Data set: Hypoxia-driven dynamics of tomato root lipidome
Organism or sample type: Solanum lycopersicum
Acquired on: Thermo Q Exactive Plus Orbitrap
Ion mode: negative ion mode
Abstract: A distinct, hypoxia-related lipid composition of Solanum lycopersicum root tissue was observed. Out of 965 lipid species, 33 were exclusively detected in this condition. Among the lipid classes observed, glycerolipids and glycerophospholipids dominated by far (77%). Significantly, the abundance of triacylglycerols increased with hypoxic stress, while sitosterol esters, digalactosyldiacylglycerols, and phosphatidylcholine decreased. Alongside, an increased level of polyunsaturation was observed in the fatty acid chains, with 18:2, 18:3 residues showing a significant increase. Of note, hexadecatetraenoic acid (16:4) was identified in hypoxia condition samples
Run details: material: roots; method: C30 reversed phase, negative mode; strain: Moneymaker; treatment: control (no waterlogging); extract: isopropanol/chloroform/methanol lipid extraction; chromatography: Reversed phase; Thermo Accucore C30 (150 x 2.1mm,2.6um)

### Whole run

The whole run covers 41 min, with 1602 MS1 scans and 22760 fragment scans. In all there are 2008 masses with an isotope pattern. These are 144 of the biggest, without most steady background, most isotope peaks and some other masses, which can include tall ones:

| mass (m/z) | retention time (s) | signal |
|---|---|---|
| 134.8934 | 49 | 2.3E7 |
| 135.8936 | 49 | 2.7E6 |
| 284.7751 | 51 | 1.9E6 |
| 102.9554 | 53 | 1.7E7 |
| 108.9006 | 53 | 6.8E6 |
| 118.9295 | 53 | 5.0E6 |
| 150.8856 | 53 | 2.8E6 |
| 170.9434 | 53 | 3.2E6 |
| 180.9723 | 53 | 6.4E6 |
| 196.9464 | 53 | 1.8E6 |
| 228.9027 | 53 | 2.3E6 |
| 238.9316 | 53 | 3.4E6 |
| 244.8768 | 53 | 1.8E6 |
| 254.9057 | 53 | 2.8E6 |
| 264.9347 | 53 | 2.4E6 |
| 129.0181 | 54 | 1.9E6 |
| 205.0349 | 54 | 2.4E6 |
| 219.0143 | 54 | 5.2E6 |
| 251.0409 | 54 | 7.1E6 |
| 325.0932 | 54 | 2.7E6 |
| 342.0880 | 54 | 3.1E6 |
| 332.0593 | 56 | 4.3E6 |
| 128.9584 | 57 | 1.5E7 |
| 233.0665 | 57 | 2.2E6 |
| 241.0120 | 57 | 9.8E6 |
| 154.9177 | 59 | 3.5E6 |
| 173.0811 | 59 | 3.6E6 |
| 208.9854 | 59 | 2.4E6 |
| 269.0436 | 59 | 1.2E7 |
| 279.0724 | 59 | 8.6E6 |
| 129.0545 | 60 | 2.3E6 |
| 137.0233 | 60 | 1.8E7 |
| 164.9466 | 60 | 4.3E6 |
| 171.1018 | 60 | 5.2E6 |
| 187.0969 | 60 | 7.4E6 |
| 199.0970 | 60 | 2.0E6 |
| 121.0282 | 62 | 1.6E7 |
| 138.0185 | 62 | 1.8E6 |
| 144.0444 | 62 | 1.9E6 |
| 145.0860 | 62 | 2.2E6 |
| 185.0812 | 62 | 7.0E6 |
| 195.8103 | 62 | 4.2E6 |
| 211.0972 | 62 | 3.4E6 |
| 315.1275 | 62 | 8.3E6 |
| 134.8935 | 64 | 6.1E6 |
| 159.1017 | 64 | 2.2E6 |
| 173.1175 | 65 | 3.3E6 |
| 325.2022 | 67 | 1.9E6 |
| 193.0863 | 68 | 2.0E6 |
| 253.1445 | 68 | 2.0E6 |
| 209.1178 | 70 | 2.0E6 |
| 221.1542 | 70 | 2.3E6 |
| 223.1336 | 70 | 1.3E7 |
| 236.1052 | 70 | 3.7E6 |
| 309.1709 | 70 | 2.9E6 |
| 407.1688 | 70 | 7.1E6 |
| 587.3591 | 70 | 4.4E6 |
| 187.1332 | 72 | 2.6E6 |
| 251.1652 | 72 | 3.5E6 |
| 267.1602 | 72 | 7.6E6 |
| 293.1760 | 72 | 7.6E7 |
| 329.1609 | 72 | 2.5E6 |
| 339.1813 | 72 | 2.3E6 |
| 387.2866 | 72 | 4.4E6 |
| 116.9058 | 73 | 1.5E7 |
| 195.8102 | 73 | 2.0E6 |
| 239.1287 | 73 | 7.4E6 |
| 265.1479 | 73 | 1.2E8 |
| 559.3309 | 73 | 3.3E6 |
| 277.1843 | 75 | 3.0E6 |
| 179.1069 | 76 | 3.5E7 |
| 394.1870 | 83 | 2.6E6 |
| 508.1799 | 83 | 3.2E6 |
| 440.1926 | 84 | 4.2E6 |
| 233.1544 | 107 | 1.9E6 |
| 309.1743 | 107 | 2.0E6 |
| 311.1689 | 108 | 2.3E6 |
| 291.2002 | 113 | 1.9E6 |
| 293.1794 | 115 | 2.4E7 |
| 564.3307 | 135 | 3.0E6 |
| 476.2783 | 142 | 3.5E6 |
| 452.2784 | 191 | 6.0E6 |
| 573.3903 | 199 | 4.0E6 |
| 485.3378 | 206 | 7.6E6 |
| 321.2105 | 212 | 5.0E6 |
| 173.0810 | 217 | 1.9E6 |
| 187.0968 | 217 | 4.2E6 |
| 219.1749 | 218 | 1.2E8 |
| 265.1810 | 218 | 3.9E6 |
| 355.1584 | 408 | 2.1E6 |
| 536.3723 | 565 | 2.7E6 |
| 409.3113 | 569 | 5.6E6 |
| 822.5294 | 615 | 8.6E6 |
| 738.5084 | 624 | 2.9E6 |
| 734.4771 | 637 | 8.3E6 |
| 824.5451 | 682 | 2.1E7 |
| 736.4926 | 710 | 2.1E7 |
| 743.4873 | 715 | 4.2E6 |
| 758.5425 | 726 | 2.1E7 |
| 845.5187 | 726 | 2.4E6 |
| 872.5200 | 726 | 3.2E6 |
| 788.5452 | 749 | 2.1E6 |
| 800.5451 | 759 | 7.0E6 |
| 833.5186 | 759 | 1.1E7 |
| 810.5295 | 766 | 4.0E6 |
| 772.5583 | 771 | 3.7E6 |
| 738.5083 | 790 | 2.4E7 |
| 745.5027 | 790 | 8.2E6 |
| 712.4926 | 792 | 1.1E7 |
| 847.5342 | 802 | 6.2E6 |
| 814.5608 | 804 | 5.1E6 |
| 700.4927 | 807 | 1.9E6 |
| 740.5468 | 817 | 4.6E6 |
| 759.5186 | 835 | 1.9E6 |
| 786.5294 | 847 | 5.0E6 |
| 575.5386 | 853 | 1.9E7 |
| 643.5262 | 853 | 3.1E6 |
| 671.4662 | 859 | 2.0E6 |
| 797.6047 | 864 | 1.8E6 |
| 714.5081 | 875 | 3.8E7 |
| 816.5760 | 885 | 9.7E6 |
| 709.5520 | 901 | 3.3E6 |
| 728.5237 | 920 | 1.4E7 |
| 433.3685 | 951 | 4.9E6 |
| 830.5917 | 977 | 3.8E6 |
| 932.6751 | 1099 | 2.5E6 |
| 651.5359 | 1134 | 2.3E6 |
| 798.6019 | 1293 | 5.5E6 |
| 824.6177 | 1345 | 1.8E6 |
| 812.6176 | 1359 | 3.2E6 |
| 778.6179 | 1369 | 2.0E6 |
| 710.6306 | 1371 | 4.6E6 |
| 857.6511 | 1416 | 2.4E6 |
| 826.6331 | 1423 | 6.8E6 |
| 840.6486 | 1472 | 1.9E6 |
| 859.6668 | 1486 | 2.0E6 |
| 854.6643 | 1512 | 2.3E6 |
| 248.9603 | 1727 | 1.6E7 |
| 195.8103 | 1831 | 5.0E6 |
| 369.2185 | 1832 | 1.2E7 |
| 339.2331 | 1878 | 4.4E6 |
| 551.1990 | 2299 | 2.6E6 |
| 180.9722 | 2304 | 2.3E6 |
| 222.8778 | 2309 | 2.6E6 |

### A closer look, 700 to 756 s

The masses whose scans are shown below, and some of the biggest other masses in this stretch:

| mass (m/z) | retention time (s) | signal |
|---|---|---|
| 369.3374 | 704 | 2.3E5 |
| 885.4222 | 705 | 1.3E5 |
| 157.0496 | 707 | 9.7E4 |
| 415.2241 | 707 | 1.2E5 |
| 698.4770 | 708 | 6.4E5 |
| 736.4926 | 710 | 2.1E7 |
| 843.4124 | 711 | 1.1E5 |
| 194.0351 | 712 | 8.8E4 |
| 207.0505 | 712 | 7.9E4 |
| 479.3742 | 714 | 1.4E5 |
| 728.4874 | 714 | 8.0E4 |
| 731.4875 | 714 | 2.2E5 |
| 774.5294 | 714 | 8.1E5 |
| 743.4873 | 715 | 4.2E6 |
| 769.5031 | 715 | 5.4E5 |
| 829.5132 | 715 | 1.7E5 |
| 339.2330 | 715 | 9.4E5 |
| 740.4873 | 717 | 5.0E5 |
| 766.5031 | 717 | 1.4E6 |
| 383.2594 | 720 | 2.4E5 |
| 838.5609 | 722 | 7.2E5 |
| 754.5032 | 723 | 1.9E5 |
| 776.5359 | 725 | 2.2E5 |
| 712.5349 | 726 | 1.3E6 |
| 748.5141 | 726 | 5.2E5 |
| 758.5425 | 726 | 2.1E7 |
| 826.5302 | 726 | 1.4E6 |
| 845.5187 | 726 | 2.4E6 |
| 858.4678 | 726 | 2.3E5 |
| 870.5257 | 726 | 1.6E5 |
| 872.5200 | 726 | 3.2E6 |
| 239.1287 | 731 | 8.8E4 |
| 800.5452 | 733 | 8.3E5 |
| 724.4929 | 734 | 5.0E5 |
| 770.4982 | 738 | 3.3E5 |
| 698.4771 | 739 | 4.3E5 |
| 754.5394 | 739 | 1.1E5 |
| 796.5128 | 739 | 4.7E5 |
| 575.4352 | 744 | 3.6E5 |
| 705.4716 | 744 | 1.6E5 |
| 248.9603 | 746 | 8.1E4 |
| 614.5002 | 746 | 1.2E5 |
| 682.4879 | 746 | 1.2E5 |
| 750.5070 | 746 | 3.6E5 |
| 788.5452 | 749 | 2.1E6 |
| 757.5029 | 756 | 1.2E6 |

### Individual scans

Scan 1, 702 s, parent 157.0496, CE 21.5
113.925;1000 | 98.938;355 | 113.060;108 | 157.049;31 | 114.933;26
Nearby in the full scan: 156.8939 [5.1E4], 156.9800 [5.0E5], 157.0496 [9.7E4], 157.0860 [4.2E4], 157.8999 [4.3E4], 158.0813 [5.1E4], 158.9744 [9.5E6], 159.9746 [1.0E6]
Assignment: Likely inorganic or metal-containing ion. The spectrum may be mixed.

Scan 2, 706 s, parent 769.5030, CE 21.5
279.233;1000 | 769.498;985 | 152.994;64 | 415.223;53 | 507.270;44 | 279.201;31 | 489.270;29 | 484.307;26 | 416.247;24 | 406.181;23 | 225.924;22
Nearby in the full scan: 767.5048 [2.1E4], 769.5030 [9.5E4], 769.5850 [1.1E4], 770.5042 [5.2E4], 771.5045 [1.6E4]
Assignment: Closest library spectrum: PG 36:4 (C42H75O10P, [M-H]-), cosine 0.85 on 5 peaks; too weak to name it.

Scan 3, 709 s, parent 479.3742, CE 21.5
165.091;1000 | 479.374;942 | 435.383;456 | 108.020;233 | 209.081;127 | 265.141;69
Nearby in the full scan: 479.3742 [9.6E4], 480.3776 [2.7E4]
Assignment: Losses from the precursor: CO2 to 435.383.

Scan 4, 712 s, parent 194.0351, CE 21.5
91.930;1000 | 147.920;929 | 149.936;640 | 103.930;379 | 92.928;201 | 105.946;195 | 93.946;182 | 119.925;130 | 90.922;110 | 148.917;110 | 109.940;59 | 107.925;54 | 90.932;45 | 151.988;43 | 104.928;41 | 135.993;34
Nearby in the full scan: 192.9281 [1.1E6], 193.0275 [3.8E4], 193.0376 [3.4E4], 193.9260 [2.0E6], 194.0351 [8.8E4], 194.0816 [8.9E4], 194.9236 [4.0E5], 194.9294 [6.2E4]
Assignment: Likely inorganic or metal-containing ion. The spectrum may be mixed.

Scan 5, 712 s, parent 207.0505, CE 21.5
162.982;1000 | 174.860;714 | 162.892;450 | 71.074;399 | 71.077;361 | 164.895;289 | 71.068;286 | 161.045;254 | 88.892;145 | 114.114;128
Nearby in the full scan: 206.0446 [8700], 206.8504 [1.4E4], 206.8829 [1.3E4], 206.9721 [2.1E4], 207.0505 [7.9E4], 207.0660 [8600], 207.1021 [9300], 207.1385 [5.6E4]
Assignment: Likely inorganic or metal-containing ion. The spectrum may be mixed.

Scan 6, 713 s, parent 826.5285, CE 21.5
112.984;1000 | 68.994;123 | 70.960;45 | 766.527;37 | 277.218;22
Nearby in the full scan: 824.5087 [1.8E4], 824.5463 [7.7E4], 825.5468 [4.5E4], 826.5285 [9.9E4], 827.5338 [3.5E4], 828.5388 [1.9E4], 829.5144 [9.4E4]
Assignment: Ion formula probably C42H75F3NO11-. This ion alone may not settle the call.

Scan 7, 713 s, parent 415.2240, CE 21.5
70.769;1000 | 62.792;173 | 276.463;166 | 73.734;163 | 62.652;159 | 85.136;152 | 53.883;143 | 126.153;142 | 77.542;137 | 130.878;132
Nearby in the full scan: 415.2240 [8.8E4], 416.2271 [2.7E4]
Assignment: Ion formula probably C21H36O6P-. Possibly formed in the source. Some main peaks are unassigned, so the spectrum may be mixed.

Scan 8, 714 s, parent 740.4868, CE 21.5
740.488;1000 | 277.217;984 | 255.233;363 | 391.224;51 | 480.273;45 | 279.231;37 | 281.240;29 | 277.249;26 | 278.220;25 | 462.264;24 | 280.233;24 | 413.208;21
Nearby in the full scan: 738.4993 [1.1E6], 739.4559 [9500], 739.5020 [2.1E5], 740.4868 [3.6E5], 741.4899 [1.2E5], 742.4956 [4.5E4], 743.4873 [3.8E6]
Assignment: [M-H]- of C40H72NO9P; a weak lead is CCC=CCC=CCC=CCCCCCCCCCC(=O)OCC(COP(=O)(O)OCCNC(=O)CCCCCCCCCCC)OC(=O)CC or something close to it.
Assigned peaks: 255.233 C16H31O2-; 277.217 C18H29O2-; 391.224 C19H36O6P-; 480.273 C22H43NO8P-; 740.488 C40H71NO9P- precursor

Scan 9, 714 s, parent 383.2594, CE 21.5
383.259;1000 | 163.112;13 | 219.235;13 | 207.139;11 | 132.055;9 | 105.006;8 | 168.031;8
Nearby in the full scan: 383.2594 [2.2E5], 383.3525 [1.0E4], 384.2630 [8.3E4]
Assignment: Ion formula probably C25H35O3-. This scan alone may not settle the call.

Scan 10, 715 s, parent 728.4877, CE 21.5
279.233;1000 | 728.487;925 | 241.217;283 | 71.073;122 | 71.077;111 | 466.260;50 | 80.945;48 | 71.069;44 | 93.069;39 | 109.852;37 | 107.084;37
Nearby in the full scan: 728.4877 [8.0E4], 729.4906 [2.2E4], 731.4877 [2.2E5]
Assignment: C39H71NO9P-; most likely C39H72NO9P as [M-H]-. No structure assigned. Likely class: Glycerophospholipids.
Assigned peaks: 241.217 C15H29O2-; 279.233 C18H31O2-; 728.487 C39H71NO9P- precursor

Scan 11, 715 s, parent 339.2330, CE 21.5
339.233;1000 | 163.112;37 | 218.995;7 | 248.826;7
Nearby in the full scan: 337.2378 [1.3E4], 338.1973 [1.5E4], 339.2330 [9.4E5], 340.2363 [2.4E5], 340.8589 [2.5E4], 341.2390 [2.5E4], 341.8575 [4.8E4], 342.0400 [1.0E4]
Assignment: Ion formula probably C23H31O2-.

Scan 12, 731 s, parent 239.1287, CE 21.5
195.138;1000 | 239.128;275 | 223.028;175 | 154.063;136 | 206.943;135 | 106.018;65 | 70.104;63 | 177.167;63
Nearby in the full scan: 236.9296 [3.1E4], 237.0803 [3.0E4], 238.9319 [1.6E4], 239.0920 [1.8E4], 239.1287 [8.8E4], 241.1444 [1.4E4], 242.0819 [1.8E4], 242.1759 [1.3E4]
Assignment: Ion formula probably C13H19O4-. The call may need more than this one scan.
Assigned peaks: 154.063 C8H10O3-•; 195.138 C12H19O2-; 239.128 C13H19O4- precursor

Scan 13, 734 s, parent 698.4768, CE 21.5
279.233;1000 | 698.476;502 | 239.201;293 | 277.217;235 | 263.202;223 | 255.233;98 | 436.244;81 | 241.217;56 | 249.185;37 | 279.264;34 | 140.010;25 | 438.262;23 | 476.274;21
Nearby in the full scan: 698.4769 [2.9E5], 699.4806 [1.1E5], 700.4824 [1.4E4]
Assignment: Lipid: PE 33:3 (C38H70NO8P, [M-H]-). Only the total of carbons and double bonds is known.
Assigned peaks: 239.201 C15H27O2-; 241.217 C15H29O2-; 255.233 C16H31O2-; 263.202 C17H27O2-; 277.217 C18H29O2-; 279.233 C18H31O2-; 698.476 C38H69NO8P- precursor

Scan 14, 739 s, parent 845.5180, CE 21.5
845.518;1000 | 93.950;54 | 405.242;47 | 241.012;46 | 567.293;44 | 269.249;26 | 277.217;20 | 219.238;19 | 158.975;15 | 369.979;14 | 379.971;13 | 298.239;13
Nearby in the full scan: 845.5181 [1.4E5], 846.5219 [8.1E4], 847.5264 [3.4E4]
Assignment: PI 17:0_18:3, C44H79O13P, [M-H]-; phosphatidylinositol by its class-specific fragments. Chain lengths come from the fragments; sn-positions and double-bond positions are open.
Assigned peaks: 241.012 C6H10O8P-; 269.249 C17H33O2-; 277.217 C18H29O2-; 405.242 C20H38O6P-; 567.293 C26H48O11P-; 845.518 C44H78O13P- precursor

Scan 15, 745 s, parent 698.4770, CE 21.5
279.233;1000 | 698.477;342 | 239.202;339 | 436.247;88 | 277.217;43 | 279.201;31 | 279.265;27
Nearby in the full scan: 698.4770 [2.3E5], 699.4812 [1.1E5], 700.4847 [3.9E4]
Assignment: C38H69NO8P-; most likely C38H70NO8P as [M-H]-. No structure assigned. Likely class: Glycerophospholipids.
Assigned peaks: 239.202 C15H27O2-; 277.217 C18H29O2-; 279.233 C18H31O2-; 436.247 C20H39NO7P-; 698.477 C38H69NO8P- precursor

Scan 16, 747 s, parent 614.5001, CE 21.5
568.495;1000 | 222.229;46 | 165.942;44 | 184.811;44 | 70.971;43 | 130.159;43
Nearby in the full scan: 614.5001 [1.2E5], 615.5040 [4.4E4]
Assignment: Ion formula C35H68NO7-; adduct and structure open.
Assigned peaks: 568.495 C34H66NO5-

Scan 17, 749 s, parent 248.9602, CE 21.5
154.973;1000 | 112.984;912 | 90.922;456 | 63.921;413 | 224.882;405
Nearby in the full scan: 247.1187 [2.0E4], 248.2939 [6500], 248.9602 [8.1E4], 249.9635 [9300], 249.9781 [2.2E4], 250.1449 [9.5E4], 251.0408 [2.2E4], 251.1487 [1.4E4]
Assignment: Likely inorganic or metal-containing ion.

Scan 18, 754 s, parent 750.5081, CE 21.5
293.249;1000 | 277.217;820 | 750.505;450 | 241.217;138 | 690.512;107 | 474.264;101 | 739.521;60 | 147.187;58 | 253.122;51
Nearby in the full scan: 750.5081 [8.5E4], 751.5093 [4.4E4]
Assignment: C42H73NO8P-; most likely C42H74NO8P as [M-H]-. No structure assigned. Likely class: Glycerophospholipids.
Assigned peaks: 241.217 C15H29O2-; 277.217 C18H29O2-; 293.249 C19H33O2-; 474.264 C23H41NO7P-; 750.505 C42H73NO8P- precursor

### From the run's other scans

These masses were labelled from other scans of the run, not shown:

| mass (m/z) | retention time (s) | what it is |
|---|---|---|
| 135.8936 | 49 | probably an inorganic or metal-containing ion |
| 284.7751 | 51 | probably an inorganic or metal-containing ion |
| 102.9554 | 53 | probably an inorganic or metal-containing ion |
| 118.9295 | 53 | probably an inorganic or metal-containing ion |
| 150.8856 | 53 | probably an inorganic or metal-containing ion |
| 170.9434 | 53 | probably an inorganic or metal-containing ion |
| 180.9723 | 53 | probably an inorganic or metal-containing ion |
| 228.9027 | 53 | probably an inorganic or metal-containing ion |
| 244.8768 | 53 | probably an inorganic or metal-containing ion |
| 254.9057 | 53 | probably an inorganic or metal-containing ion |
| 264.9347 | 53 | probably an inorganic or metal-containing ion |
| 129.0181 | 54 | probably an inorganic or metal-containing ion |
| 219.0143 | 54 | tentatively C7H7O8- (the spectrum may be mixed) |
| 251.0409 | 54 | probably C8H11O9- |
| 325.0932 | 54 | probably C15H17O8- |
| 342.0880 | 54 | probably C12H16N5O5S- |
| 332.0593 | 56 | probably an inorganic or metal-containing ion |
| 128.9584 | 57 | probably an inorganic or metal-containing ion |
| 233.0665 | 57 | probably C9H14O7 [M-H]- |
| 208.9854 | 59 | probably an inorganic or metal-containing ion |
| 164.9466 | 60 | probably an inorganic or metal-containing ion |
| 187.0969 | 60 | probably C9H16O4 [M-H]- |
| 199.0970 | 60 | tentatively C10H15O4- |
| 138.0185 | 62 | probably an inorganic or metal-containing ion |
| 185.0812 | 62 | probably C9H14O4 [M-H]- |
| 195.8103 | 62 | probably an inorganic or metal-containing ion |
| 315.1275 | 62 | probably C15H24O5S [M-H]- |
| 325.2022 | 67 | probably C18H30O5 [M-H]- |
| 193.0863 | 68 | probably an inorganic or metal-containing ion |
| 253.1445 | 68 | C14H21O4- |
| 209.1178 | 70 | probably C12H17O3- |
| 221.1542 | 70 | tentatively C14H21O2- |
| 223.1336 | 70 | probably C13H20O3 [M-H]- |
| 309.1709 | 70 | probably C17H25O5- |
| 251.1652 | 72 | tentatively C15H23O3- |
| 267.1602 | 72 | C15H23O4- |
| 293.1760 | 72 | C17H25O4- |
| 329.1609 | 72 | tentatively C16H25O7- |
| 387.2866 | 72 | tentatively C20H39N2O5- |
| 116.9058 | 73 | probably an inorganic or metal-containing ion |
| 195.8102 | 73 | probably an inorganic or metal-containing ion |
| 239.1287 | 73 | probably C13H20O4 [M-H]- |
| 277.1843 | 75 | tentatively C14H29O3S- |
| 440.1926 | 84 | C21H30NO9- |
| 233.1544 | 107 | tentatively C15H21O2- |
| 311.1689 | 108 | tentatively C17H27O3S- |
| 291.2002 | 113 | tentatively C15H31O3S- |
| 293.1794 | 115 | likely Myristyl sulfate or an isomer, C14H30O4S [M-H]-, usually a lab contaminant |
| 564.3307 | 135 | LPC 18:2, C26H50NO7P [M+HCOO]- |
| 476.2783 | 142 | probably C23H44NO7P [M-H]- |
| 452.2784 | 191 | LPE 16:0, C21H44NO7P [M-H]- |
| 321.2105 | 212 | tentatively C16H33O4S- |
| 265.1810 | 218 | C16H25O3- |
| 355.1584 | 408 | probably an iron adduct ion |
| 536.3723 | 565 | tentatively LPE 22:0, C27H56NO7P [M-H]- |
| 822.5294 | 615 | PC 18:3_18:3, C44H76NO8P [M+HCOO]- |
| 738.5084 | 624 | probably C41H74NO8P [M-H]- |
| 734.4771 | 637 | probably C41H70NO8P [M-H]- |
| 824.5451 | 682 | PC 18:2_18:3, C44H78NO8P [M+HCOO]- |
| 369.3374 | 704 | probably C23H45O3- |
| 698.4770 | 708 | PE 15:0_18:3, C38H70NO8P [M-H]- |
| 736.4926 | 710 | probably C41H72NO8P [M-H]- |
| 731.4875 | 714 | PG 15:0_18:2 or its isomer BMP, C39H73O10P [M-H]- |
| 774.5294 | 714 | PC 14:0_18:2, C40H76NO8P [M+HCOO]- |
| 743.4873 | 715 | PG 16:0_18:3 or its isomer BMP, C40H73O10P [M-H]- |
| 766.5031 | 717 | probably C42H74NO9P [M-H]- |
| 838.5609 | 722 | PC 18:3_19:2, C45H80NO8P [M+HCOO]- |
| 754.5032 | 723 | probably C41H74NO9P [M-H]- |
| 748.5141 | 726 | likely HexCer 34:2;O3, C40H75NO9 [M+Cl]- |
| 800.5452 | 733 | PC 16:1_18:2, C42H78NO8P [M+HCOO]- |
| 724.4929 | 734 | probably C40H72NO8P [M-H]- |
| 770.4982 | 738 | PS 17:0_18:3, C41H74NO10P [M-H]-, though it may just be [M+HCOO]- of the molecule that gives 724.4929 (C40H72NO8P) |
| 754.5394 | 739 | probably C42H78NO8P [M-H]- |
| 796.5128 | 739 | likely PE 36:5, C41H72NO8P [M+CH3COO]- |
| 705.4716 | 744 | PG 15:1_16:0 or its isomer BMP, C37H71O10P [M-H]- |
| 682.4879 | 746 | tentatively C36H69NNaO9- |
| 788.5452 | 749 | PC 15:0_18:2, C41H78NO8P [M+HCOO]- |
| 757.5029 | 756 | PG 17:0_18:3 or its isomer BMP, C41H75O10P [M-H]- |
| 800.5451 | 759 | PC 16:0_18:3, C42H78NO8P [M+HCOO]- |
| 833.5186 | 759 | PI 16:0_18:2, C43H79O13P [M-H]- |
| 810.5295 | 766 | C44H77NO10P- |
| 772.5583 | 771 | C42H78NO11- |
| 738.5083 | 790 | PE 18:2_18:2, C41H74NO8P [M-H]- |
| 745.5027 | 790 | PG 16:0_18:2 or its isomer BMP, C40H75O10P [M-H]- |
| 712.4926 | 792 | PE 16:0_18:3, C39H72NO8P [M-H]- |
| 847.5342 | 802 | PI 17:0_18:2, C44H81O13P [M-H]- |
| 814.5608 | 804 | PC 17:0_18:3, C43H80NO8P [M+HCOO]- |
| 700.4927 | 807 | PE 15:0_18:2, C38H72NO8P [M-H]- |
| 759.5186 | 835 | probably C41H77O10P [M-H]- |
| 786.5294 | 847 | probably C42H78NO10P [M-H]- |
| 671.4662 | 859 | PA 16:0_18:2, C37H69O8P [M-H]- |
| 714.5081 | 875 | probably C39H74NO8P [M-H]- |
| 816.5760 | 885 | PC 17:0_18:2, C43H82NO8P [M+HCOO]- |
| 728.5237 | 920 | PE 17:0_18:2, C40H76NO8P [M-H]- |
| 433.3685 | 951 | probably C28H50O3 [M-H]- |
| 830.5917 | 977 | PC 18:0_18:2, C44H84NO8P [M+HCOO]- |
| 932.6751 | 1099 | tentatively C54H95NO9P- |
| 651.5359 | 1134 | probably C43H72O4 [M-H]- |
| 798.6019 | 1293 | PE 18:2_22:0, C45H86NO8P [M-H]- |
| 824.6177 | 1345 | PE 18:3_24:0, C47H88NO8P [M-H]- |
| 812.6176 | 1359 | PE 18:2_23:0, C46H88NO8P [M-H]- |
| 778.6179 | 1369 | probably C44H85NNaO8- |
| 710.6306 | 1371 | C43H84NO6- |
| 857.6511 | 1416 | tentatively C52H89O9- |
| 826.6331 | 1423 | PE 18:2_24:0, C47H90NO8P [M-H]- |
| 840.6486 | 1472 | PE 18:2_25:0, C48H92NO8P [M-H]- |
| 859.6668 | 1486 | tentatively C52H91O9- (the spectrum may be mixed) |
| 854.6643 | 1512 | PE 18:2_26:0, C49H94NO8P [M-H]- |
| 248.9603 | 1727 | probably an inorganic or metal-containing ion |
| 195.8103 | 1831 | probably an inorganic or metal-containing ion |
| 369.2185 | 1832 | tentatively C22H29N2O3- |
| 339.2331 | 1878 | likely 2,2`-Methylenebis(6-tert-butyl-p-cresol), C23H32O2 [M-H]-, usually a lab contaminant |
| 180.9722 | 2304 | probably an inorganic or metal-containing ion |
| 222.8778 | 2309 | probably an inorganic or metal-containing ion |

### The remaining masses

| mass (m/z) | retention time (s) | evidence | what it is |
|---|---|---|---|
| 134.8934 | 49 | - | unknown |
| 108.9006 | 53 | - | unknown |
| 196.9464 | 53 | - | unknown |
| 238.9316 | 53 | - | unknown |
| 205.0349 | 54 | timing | probably [M-H]- of the molecule that gives 251.0409 (C7H10O7) |
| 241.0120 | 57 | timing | probably [M+Cl]- of the molecule that gives 251.0409 (C7H10O7) |
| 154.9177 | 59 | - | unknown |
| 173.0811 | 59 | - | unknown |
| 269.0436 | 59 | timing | probably [M+Cl]- of the molecule that gives 233.0665 (C9H14O7) |
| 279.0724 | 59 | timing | probably [M+HCOO]- of the molecule that gives 233.0665 (C9H14O7) |
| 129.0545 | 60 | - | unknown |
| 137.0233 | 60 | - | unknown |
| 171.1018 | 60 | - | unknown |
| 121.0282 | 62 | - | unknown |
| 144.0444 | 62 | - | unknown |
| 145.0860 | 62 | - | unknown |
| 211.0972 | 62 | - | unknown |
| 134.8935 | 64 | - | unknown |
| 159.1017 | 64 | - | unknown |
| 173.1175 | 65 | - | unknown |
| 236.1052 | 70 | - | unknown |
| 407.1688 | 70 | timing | probably [M+CF3COO]- of the molecule that gives 293.1760 (C17H26O4) |
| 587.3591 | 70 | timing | probably [2M-H]- of the molecule that gives 293.1760 (C17H26O4) |
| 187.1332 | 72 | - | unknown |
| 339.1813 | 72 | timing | probably [M+HCOO]- of the molecule that gives 293.1760 (C17H26O4) |
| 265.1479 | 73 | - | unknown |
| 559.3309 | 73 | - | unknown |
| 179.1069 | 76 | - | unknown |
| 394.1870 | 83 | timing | probably [M-H]- of the molecule that gives 440.1926 (C20H29NO7) |
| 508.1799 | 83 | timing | probably [M+HCOO+HCOONa]- of the molecule that gives 440.1926 (C20H29NO7) |
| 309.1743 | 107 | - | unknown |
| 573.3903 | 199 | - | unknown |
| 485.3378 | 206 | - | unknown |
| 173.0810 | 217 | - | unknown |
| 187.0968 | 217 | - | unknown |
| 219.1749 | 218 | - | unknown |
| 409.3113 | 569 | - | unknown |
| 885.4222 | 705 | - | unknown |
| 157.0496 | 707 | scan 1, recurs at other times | probably an inorganic or metal-containing ion (perhaps background, or a peak's tail) |
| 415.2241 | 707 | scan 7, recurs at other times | tentatively C21H36O6P- (the spectrum may be mixed) (perhaps background, or a peak's tail) |
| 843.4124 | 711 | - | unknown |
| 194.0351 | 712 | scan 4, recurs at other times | probably an inorganic or metal-containing ion (perhaps background, or a peak's tail) |
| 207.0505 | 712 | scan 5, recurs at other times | probably an inorganic or metal-containing ion (perhaps background, or a peak's tail) |
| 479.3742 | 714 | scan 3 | unknown |
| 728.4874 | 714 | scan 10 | probably C39H72NO9P [M-H]- |
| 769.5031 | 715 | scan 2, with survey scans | probably an isotope peak of 766.5031 |
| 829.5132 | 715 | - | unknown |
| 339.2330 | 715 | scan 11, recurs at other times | tentatively C23H31O2- (perhaps background, or a peak's tail) |
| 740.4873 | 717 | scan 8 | tentatively CCC=CCC=CCC=CCCCCCCCCCC(=O)OCC(COP(=O)(O)OCCNC(=O)CCCCCCCCCCC)OC(=O)CC or an isomer, C40H72NO9P [M-H]- |
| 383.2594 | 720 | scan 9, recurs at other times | tentatively C25H35O3- (perhaps background, or a peak's tail) |
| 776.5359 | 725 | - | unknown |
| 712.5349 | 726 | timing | probably [M-H]- of the molecule that gives 748.5141 (likely HexCer 34:2;O3) |
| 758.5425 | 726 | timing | probably [M+HCOO]- of the molecule that gives 748.5141 (likely HexCer 34:2;O3) |
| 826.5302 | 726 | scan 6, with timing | probably [M+CF3COO]- of the molecule that gives 748.5141 (likely HexCer 34:2;O3) |
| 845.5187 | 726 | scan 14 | PI 17:0_18:3, C44H79O13P [M-H]- |
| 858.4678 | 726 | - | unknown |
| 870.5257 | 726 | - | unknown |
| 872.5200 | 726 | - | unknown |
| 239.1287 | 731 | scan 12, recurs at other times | tentatively C13H19O4- (perhaps background, or a peak's tail) |
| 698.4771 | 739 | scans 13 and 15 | PE 33:3, C38H70NO8P [M-H]- |
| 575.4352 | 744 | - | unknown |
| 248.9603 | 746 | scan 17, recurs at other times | probably an inorganic or metal-containing ion (perhaps background, or a peak's tail) |
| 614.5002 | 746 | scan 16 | C35H68NO7- |
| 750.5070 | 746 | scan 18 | probably C42H74NO8P [M-H]- |
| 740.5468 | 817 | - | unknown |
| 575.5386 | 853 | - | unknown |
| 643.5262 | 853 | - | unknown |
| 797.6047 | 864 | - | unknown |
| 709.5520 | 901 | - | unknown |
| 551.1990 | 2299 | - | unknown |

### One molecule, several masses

- At 54 s, 3 masses probably come from one molecule, C7H10O7: 251.0409 [M+HCOO]-, 205.0349 [M-H]- and 241.0120 [M+Cl]-.
- At 57 s, 3 masses probably come from one molecule, C9H14O7: 233.0665 [M-H]-, 279.0724 [M+HCOO]- and 269.0436 [M+Cl]-.
- At 72 s, 4 masses probably come from one molecule, C17H26O4: 293.1760 [M-H]-, 339.1813 [M+HCOO]-, 407.1688 [M+CF3COO]- and 587.3591 [2M-H]-.
- At 84 s, 3 masses probably come from one molecule, C20H29NO7: 440.1926 [M+HCOO]-, 394.1870 [M-H]- and 508.1799 [M+HCOO+HCOONa]-.
- At 726 s, 4 masses probably come from one molecule, likely HexCer 34:2;O3 (C40H75NO9): 748.5141 [M+Cl]-, 712.5349 [M-H]-, 758.5425 [M+HCOO]- and 826.5302 [M+CF3COO]-.